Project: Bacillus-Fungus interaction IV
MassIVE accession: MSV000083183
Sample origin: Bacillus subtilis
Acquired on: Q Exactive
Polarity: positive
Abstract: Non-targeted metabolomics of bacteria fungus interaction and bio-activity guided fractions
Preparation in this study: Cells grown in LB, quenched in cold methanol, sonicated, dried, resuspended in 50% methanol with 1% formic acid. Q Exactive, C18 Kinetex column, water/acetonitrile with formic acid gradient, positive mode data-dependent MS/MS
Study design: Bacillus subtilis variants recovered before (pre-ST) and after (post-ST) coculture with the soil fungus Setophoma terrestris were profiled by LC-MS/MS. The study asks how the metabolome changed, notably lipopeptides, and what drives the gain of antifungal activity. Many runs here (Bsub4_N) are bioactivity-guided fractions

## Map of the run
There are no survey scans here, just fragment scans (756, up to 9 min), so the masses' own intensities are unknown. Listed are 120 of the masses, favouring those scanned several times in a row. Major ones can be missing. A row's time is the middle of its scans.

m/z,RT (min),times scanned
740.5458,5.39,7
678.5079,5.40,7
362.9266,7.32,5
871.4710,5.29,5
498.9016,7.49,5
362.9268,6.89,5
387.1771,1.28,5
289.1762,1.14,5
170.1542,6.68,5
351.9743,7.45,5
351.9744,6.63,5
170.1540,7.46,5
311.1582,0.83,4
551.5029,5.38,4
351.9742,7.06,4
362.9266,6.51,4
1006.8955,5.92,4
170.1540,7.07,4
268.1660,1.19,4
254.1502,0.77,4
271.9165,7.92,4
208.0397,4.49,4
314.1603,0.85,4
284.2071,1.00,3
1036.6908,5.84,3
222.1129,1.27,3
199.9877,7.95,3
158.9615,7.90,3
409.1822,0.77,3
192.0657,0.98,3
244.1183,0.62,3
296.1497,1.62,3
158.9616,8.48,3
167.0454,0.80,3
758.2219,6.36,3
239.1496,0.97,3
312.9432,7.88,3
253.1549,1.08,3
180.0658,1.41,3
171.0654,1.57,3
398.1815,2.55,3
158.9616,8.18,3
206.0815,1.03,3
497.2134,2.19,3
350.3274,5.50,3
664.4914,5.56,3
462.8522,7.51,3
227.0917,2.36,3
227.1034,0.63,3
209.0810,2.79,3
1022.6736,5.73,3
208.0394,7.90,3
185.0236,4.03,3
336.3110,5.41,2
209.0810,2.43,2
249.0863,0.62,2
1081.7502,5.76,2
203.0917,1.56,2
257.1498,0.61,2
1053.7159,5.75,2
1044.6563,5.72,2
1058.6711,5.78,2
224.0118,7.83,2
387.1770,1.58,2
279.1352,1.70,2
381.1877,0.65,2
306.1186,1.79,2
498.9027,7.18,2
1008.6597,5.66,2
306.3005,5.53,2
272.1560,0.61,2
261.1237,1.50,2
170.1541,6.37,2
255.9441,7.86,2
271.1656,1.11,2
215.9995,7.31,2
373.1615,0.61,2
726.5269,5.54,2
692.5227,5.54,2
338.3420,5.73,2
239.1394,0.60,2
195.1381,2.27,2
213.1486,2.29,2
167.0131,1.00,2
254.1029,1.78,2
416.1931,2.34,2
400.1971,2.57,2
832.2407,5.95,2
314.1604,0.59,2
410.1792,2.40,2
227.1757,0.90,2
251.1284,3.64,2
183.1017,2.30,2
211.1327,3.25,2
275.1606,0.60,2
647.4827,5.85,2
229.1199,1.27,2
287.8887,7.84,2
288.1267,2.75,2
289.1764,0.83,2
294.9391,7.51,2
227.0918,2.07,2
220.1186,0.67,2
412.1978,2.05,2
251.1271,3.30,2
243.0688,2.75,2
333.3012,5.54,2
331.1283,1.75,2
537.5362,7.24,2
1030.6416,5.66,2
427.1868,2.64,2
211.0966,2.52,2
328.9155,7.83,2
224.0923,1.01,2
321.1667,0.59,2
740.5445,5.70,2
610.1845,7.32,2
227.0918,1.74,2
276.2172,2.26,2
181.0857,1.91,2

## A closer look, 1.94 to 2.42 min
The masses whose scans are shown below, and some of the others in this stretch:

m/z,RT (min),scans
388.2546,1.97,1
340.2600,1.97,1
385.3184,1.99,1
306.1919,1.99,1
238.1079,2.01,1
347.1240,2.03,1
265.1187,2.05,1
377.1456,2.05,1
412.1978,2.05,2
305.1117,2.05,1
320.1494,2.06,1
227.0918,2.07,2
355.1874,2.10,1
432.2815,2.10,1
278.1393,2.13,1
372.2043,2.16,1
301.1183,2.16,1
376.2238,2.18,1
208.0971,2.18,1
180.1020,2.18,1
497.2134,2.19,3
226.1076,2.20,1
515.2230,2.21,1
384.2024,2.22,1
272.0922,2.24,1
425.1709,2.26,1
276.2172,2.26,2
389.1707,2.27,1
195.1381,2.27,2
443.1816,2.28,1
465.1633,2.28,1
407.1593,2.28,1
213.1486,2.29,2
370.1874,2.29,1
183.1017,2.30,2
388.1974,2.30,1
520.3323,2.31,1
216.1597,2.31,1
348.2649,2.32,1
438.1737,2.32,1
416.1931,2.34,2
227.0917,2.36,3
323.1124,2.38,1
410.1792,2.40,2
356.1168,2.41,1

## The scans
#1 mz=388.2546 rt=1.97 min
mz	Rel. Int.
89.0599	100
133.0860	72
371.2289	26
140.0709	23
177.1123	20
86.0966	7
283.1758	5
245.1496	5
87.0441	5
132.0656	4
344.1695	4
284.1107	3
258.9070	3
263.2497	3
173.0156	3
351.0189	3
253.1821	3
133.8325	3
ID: Ion formula C16H38NO9+; adduct and structure open.
Annotated peaks: 87.0441 = C4H7O2+; 89.0599 = C4H9O2+; 133.0860 = C6H13O3+; 177.1123 = C8H17O4+; 283.1758 = C12H27O7+; 371.2289 = C16H35O9+

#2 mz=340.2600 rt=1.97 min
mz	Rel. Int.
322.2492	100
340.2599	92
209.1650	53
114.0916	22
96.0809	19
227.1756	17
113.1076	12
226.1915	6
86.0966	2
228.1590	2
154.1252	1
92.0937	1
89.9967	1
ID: Ion formula C18H34N3O3+; adduct and structure open. Class: Lactams.
Annotated peaks: 96.0809 = C6H10N+; 113.1076 = C6H13N2+; 114.0916 = C6H12NO+; 209.1650 = C12H21N2O+; 226.1915 = C12H24N3O+; 227.1756 = C12H23N2O2+; 322.2492 = C18H32N3O2+; 340.2599 = C18H34N3O3+ (precursor)

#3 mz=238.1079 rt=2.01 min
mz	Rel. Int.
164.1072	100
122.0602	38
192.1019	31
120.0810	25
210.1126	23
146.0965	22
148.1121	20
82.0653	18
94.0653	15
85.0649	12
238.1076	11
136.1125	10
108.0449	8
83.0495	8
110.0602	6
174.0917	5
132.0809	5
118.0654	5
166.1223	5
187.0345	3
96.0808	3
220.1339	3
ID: Ion C12H16NO4+, likely [M+H]+ of C12H15NO4; structure open.
Annotated peaks: 82.0653 = C5H8N+; 83.0495 = C5H7O+; 85.0649 = C5H9O+; 94.0653 = C6H8N+; 108.0449 = C6H6NO+; 110.0602 = C6H8NO+; 118.0654 = C8H8N+; 120.0810 = C8H10N+; 122.0602 = C7H8NO+; 132.0809 = C9H10N+; 136.1125 = C9H14N+; 146.0965 = C10H12N+; 148.1121 = C10H14N+; 164.1072 = C10H14NO+; 166.1223 = C10H16NO+; 174.0917 = C11H12NO+; 192.1019 = C11H14NO2+; 210.1126 = C11H16NO3+; 238.1076 = C12H16NO4+ (precursor)

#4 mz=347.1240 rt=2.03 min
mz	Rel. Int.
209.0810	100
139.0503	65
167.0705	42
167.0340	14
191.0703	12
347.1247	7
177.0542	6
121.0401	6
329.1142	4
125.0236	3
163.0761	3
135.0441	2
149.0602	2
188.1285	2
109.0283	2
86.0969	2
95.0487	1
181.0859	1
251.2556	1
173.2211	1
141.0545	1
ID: Ion C17H19N2O6+, likely [M+H]+ of C17H18N2O6; structure open.
Annotated peaks: 121.0401 = C6H5N2O+; 139.0503 = C6H7N2O2+; 167.0340 = C8H7O4+; 167.0705 = C9H11O3+; 177.0542 = C10H9O3+; 191.0703 = C11H11O3+; 209.0810 = C11H13O4+; 347.1247 = C17H19N2O6+ (precursor)

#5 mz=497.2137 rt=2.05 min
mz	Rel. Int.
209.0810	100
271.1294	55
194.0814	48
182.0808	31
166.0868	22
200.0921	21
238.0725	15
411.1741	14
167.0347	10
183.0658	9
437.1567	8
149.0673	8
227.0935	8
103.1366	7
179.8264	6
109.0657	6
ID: Low-mass fragments fit 109.0657 C7H9O+. Tentative formulas, best first: C23H33N2O10+ 0.18. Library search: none.

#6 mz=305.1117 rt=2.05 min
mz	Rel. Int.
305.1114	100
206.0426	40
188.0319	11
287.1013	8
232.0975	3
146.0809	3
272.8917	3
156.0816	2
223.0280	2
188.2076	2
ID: Ion C13H18N2NaO5+, likely [M+Na]+ of C13H18N2O5; structure open. Class: Carboxylic acids and derivatives.
Candidates for C13H18N2O5 [M+Na]+, with the chance of each: 18% Cc1cc(O)cc(=O)n1CC(=O)NC(C(=O)O)C(C)C; 82% something else
Annotated peaks: 146.0809 = C6H12NO3+; 156.0816 = C11H10N+; 188.0319 = C8H7NNaO3+; 206.0426 = C8H9NNaO4+; 232.0975 = C13H14NO3+; 287.1013 = C13H16N2NaO4+; 305.1114 = C13H18N2NaO5+ (precursor)

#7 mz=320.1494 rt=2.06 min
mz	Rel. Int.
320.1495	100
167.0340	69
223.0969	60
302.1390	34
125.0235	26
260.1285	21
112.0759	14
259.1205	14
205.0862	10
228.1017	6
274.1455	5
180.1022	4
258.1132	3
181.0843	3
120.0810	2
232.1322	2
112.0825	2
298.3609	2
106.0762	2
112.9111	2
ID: Ion C17H22NO5+, likely [M+H]+ of C17H21NO5; structure open.
Annotated peaks: 112.0759 = C6H10NO+; 125.0235 = C6H5O3+; 167.0340 = C8H7O4+; 180.1022 = C10H14NO2+; 205.0862 = C12H13O3+; 223.0969 = C12H15O4+; 228.1017 = C14H14NO2+; 258.1132 = C15H16NO3+; 259.1205 = C15H17NO3+•; 260.1285 = C15H18NO3+; 274.1455 = C16H20NO3+; 302.1390 = C17H20NO4+; 320.1495 = C17H22NO5+ (precursor)

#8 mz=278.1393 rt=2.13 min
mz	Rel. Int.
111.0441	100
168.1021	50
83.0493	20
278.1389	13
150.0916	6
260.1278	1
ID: Ion C15H20NO4+, likely [M+H]+ of C15H19NO4; structure open.
Annotated peaks: 83.0493 = C5H7O+; 111.0441 = C6H7O2+; 150.0916 = C9H12NO+; 168.1021 = C9H14NO2+; 278.1389 = C15H20NO4+ (precursor)

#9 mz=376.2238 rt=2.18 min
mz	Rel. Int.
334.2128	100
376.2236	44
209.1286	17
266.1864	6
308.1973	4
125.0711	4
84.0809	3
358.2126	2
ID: Ion C20H30N3O4+, likely [M+H]+ of C20H29N3O4; structure open.
Annotated peaks: 209.1286 = C11H17N2O2+; 266.1864 = C14H24N3O2+; 308.1973 = C16H26N3O3+; 334.2128 = C18H28N3O3+; 376.2236 = C20H30N3O4+ (precursor)

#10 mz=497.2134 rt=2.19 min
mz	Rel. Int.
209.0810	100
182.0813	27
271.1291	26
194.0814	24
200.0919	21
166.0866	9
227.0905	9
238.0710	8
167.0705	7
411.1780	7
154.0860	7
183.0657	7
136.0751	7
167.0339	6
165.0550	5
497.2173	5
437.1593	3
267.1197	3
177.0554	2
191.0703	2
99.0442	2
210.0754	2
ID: Tentative formulas, best first: C23H33N2O10+ 0.53. If right, neutral C23H32N2O10, [M+H]+. Assuming C23H33N2O10+: assigned product ions: 411.1780 C19H27N2O8+, 271.1291 C12H19N2O5+, 238.0710 C11H12NO5+, 227.0905 C11H15O5+, 209.0810 C11H13O4+, 200.0919 C9H14NO4+, 194.0814 C10H12NO3+, 183.0657 C9H11O4+, 182.0813 C9H12NO3+, 167.0705 C9H11O3+, 167.0339 C8H7O4+, 166.0866 C9H12NO2+, 165.0550 C9H9O3+, 154.0860 C8H12NO2+, 136.0751 C8H10NO+. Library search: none.

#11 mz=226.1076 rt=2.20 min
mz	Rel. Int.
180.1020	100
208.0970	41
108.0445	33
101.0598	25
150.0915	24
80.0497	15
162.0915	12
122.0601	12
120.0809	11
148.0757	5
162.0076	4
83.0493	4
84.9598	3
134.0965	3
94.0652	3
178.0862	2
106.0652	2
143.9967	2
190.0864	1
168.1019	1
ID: Ion C11H16NO4+, likely [M+H]+ of C11H15NO4; structure open.
Candidates for C11H15NO4 [M+H]+, with the chance of each: 11% 5-[2-formyl-5-(hydroxymethyl)pyrrol-1-yl]pentanoic acid, O=Cc1ccc(CO)n1CCCCC(=O)O (in silico); 89% something else
Annotated peaks: 80.0497 = C5H6N+; 83.0493 = C5H7O+; 101.0598 = C5H9O2+; 108.0445 = C6H6NO+; 120.0809 = C8H10N+; 122.0601 = C7H8NO+; 148.0757 = C9H10NO+; 150.0915 = C9H12NO+; 162.0915 = C10H12NO+; 180.1020 = C10H14NO2+; 208.0970 = C11H14NO3+

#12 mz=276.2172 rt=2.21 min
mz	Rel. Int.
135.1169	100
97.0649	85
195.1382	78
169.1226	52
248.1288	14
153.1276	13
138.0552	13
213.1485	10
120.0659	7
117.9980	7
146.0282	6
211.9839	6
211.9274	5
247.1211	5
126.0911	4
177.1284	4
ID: Tentative composition C14H30NO4+.
Annotated peaks: 97.0649 = C6H9O+; 135.1169 = C10H15+; 177.1284 = C12H17O+; 195.1382 = C12H19O2+; 213.1485 = C12H21O3+

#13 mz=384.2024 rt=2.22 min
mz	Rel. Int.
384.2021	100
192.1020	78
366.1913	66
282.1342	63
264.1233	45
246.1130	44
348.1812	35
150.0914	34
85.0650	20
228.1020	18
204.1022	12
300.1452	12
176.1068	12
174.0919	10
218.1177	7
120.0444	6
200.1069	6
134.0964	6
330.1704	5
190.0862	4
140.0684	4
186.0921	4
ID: Ion C19H30NO7+, likely [M+H]+ of C19H29NO7; structure open.
Annotated peaks: 85.0650 = C5H9O+; 120.0444 = C7H6NO+; 134.0964 = C9H12N+; 150.0914 = C9H12NO+; 174.0919 = C11H12NO+; 176.1068 = C11H14NO+; 186.0921 = C12H12NO+; 190.0862 = C11H12NO2+; 192.1020 = C11H14NO2+; 200.1069 = C13H14NO+; 204.1022 = C12H14NO2+; 218.1177 = C13H16NO2+; 264.1233 = C14H18NO4+; 282.1342 = C14H20NO5+; 300.1452 = C14H22NO6+; 330.1704 = C19H24NO4+; 348.1812 = C19H26NO5+; 366.1913 = C19H28NO6+; 384.2021 = C19H30NO7+ (precursor)

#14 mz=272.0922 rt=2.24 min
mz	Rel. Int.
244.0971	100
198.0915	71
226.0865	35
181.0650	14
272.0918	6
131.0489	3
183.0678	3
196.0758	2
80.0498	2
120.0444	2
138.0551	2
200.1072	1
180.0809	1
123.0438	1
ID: Ion formula C15H14NO4+; adduct and structure open. Class: Carboxylic acids and derivatives.
Candidates for C15H13NO4 [M+H]+, with the chance of each: 12% O=Cc1ccc2n1C(Cc1ccc(O)cc1)C(=O)OC2; 88% something else
Annotated peaks: 181.0650 = C13H9O+; 198.0915 = C13H12NO+; 226.0865 = C14H12NO2+; 244.0971 = C14H14NO3+; 272.0918 = C15H14NO4+ (precursor)

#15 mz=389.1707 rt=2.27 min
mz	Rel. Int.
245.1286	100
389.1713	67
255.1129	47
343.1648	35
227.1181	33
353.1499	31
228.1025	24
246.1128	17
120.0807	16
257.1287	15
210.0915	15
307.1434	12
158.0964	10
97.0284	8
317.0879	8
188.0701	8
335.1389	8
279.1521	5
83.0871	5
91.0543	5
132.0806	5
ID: C20H25N2O6+ fits the precursor's mass; [M+H]+ of C20H24N2O6. Structure not assigned.
Annotated peaks: 91.0543 = C7H7+; 97.0284 = C5H5O2+; 120.0807 = C8H10N+; 132.0806 = C9H10N+; 158.0964 = C11H12N+; 188.0701 = C11H10NO2+; 210.0915 = C14H12NO+; 227.1181 = C14H15N2O+; 228.1025 = C14H14NO2+; 245.1286 = C14H17N2O2+; 246.1128 = C14H16NO3+; 255.1129 = C15H15N2O2+; 257.1287 = C15H17N2O2+; 307.1434 = C19H19N2O2+; 335.1389 = C20H19N2O3+; 343.1648 = C19H23N2O4+; 353.1499 = C20H21N2O4+; 389.1713 = C20H25N2O6+ (precursor)

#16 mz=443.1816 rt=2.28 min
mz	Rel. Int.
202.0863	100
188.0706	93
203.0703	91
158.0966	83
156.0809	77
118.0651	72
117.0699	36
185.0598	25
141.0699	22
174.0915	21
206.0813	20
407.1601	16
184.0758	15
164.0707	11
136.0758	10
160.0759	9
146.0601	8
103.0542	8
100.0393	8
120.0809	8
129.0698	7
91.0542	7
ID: Ion C23H27N2O7+, likely [M+H]+ of C23H26N2O7; structure open.
Annotated peaks: 91.0542 = C7H7+; 100.0393 = C4H6NO2+; 103.0542 = C8H7+; 117.0699 = C9H9+; 118.0651 = C8H8N+; 120.0809 = C8H10N+; 129.0698 = C10H9+; 136.0758 = C8H10NO+; 141.0699 = C11H9+; 146.0601 = C9H8NO+; 156.0809 = C11H10N+; 158.0966 = C11H12N+; 160.0759 = C10H10NO+; 164.0707 = C9H10NO2+; 174.0915 = C11H12NO+; 184.0758 = C12H10NO+; 185.0598 = C12H9O2+; 188.0706 = C11H10NO2+; 202.0863 = C12H12NO2+; 203.0703 = C12H11O3+; 206.0813 = C11H12NO3+; 407.1601 = C23H23N2O5+

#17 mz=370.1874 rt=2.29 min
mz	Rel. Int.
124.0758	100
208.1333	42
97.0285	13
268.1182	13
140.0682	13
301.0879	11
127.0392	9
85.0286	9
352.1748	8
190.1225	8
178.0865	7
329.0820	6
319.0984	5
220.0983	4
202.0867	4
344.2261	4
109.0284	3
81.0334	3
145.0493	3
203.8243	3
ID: Ion C18H28NO7+, likely [M+H]+ of C18H27NO7; structure open.
Annotated peaks: 85.0286 = C4H5O2+; 97.0285 = C5H5O2+; 124.0758 = C7H10NO+; 127.0392 = C6H7O3+; 178.0865 = C10H12NO2+; 190.1225 = C12H16NO+; 208.1333 = C12H18NO2+; 268.1182 = C13H18NO5+; 352.1748 = C18H26NO6+

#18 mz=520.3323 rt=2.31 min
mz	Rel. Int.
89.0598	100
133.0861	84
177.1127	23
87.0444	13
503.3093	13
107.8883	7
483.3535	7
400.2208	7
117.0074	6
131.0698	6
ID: Level 2: undecaethylene glycol | C22H46O12 | [M+NH4]+ | OCCOCCOCCOCCOCCOCCOCCOCCOCCOCCOCCO.
Annotated peaks: 87.0444 = C4H7O2+; 89.0598 = C4H9O2+ from *CCOCCO; 131.0698 = C6H11O3+; 133.0861 = C6H13O3+ from *CCOCCOCCO; 177.1127 = C8H17O4+ from *CCOCCOCCOCCO; 503.3093 = C22H47O12+

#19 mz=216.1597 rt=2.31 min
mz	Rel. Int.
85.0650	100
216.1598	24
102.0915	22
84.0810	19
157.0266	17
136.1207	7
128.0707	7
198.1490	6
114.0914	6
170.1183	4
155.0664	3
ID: Ion C11H22NO3+, likely [M+H]+ of C11H21NO3; structure open.
Annotated peaks: 84.0810 = C5H10N+; 85.0650 = C5H9O+; 102.0915 = C5H12NO+; 114.0914 = C6H12NO+; 128.0707 = C6H10NO2+; 198.1490 = C11H20NO2+; 216.1598 = C11H22NO3+ (precursor)

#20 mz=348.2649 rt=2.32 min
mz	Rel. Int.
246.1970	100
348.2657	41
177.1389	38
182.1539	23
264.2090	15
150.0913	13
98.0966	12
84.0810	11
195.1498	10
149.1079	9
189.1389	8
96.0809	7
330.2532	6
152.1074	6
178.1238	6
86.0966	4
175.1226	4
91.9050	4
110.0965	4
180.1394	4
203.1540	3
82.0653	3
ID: Ion C20H34N3O2+, likely [M+H]+ of C20H33N3O2; structure open.
Annotated peaks: 84.0810 = C5H10N+; 86.0966 = C5H12N+; 96.0809 = C6H10N+; 98.0966 = C6H12N+; 149.1079 = C9H13N2+; 150.0913 = C9H12NO+; 152.1074 = C9H14NO+; 175.1226 = C11H15N2+; 177.1389 = C11H17N2+; 178.1238 = C11H16NO+; 182.1539 = C11H20NO+; 189.1389 = C12H17N2+; 195.1498 = C11H19N2O+; 246.1970 = C15H24N3+; 330.2532 = C20H32N3O+; 348.2657 = C20H34N3O2+ (precursor)

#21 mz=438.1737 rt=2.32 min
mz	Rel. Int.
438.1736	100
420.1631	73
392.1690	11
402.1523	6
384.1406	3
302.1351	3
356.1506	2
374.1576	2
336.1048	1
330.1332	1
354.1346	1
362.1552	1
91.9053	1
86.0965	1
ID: Ion C19H29NNaO9+, likely [M+Na]+ of C19H29NO9; structure open.
Annotated peaks: 392.1690 = C18H27NNaO7+; 420.1631 = C19H27NNaO8+; 438.1736 = C19H29NNaO9+ (precursor)

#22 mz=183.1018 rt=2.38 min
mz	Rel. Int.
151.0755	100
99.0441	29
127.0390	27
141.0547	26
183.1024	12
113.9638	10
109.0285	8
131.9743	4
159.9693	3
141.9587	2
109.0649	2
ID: Ion C10H15O3+, likely [M+H]+ of C10H14O3; structure open.
Candidates for C10H14O3 [M+H]+, with the chance of each: 11% methyl 2-methyl-5-propan-2-ylfuran-3-carboxylate, COC(=O)c1cc(C(C)C)oc1C; 7% methyl 5,5-dimethyl-3-oxocyclohexene-1-carboxylate, COC(=O)C1=CC(=O)CC(C)(C)C1; 82% something else
Annotated peaks: 99.0441 = C5H7O2+; 109.0285 = C6H5O2+; 127.0390 = C6H7O3+; 141.0547 = C7H9O3+; 151.0755 = C9H11O2+; 183.1024 = C10H15O3+ (precursor)

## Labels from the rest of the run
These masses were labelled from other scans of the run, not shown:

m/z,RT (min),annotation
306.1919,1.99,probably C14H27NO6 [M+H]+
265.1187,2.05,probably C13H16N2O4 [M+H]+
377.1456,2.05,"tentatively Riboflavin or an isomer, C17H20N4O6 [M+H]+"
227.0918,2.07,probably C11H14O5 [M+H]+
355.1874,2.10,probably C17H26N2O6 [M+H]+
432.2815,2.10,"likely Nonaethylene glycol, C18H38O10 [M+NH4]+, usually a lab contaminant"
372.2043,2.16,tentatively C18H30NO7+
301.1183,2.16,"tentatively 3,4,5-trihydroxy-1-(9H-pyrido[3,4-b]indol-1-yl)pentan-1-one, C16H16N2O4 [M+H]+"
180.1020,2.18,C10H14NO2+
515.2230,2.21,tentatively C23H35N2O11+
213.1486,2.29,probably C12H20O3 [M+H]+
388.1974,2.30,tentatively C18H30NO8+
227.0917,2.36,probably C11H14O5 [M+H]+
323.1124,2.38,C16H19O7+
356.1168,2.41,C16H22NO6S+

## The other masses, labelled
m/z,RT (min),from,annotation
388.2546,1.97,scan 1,C16H38NO9+
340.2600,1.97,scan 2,C18H34N3O3+
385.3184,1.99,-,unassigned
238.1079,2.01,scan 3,probably C12H15NO4 [M+H]+
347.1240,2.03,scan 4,probably C17H18N2O6 [M+H]+
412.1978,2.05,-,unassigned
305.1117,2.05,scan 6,probably C13H18N2O5 [M+Na]+
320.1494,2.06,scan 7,probably C17H21NO5 [M+H]+
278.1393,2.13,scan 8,probably C15H19NO4 [M+H]+
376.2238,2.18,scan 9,probably C20H29N3O4 [M+H]+
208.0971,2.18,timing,probably [M+H-H2O]+ of the molecule that gives 226.1076 (C11H15NO4)
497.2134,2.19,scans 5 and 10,unassigned
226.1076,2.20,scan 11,probably C11H15NO4 [M+H]+
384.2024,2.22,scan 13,probably C19H29NO7 [M+H]+
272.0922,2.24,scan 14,C15H14NO4+
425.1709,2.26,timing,probably [M+H-H2O]+ of the molecule that gives 443.1816 (C23H26N2O7)
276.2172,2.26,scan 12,tentatively C14H30NO4+
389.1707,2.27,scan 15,probably C20H24N2O6 [M+H]+
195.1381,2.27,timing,probably [M+H-H2O]+ of the molecule that gives 213.1486 (C12H20O3)
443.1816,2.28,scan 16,probably C23H26N2O7 [M+H]+
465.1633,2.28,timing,probably [M+Na]+ of the molecule that gives 443.1816 (C23H26N2O7)
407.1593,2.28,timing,probably [M+H-2H2O]+ of the molecule that gives 443.1816 (C23H26N2O7)
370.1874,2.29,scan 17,probably C18H27NO7 [M+H]+
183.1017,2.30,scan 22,probably C10H14O3 [M+H]+
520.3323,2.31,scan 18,"putatively undecaethylene glycol, C22H46O12 [M+NH4]+, usually a lab contaminant"
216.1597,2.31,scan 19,probably C11H21NO3 [M+H]+
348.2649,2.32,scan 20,probably C20H33N3O2 [M+H]+
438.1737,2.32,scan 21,probably C19H29NO9 [M+Na]+
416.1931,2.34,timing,probably [M+H]+ of the molecule that gives 438.1737 (C19H29NO9)
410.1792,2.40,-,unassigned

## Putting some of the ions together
- At 2.20 min, 2 masses probably come from one molecule, C11H15NO4: 226.1076 [M+H]+ and 208.0971 [M+H-H2O]+.
- At 2.28 min, 4 masses probably come from one molecule, C23H26N2O7: 443.1816 [M+H]+, 465.1633 [M+Na]+, 425.1709 [M+H-H2O]+ and 407.1593 [M+H-2H2O]+.
- At 2.29 min, 2 masses probably come from one molecule, C12H20O3: 213.1486 [M+H]+ and 195.1381 [M+H-H2O]+.
- At 2.32 min, 2 masses probably come from one molecule, C19H29NO9: 438.1737 [M+Na]+ and 416.1931 [M+H]+.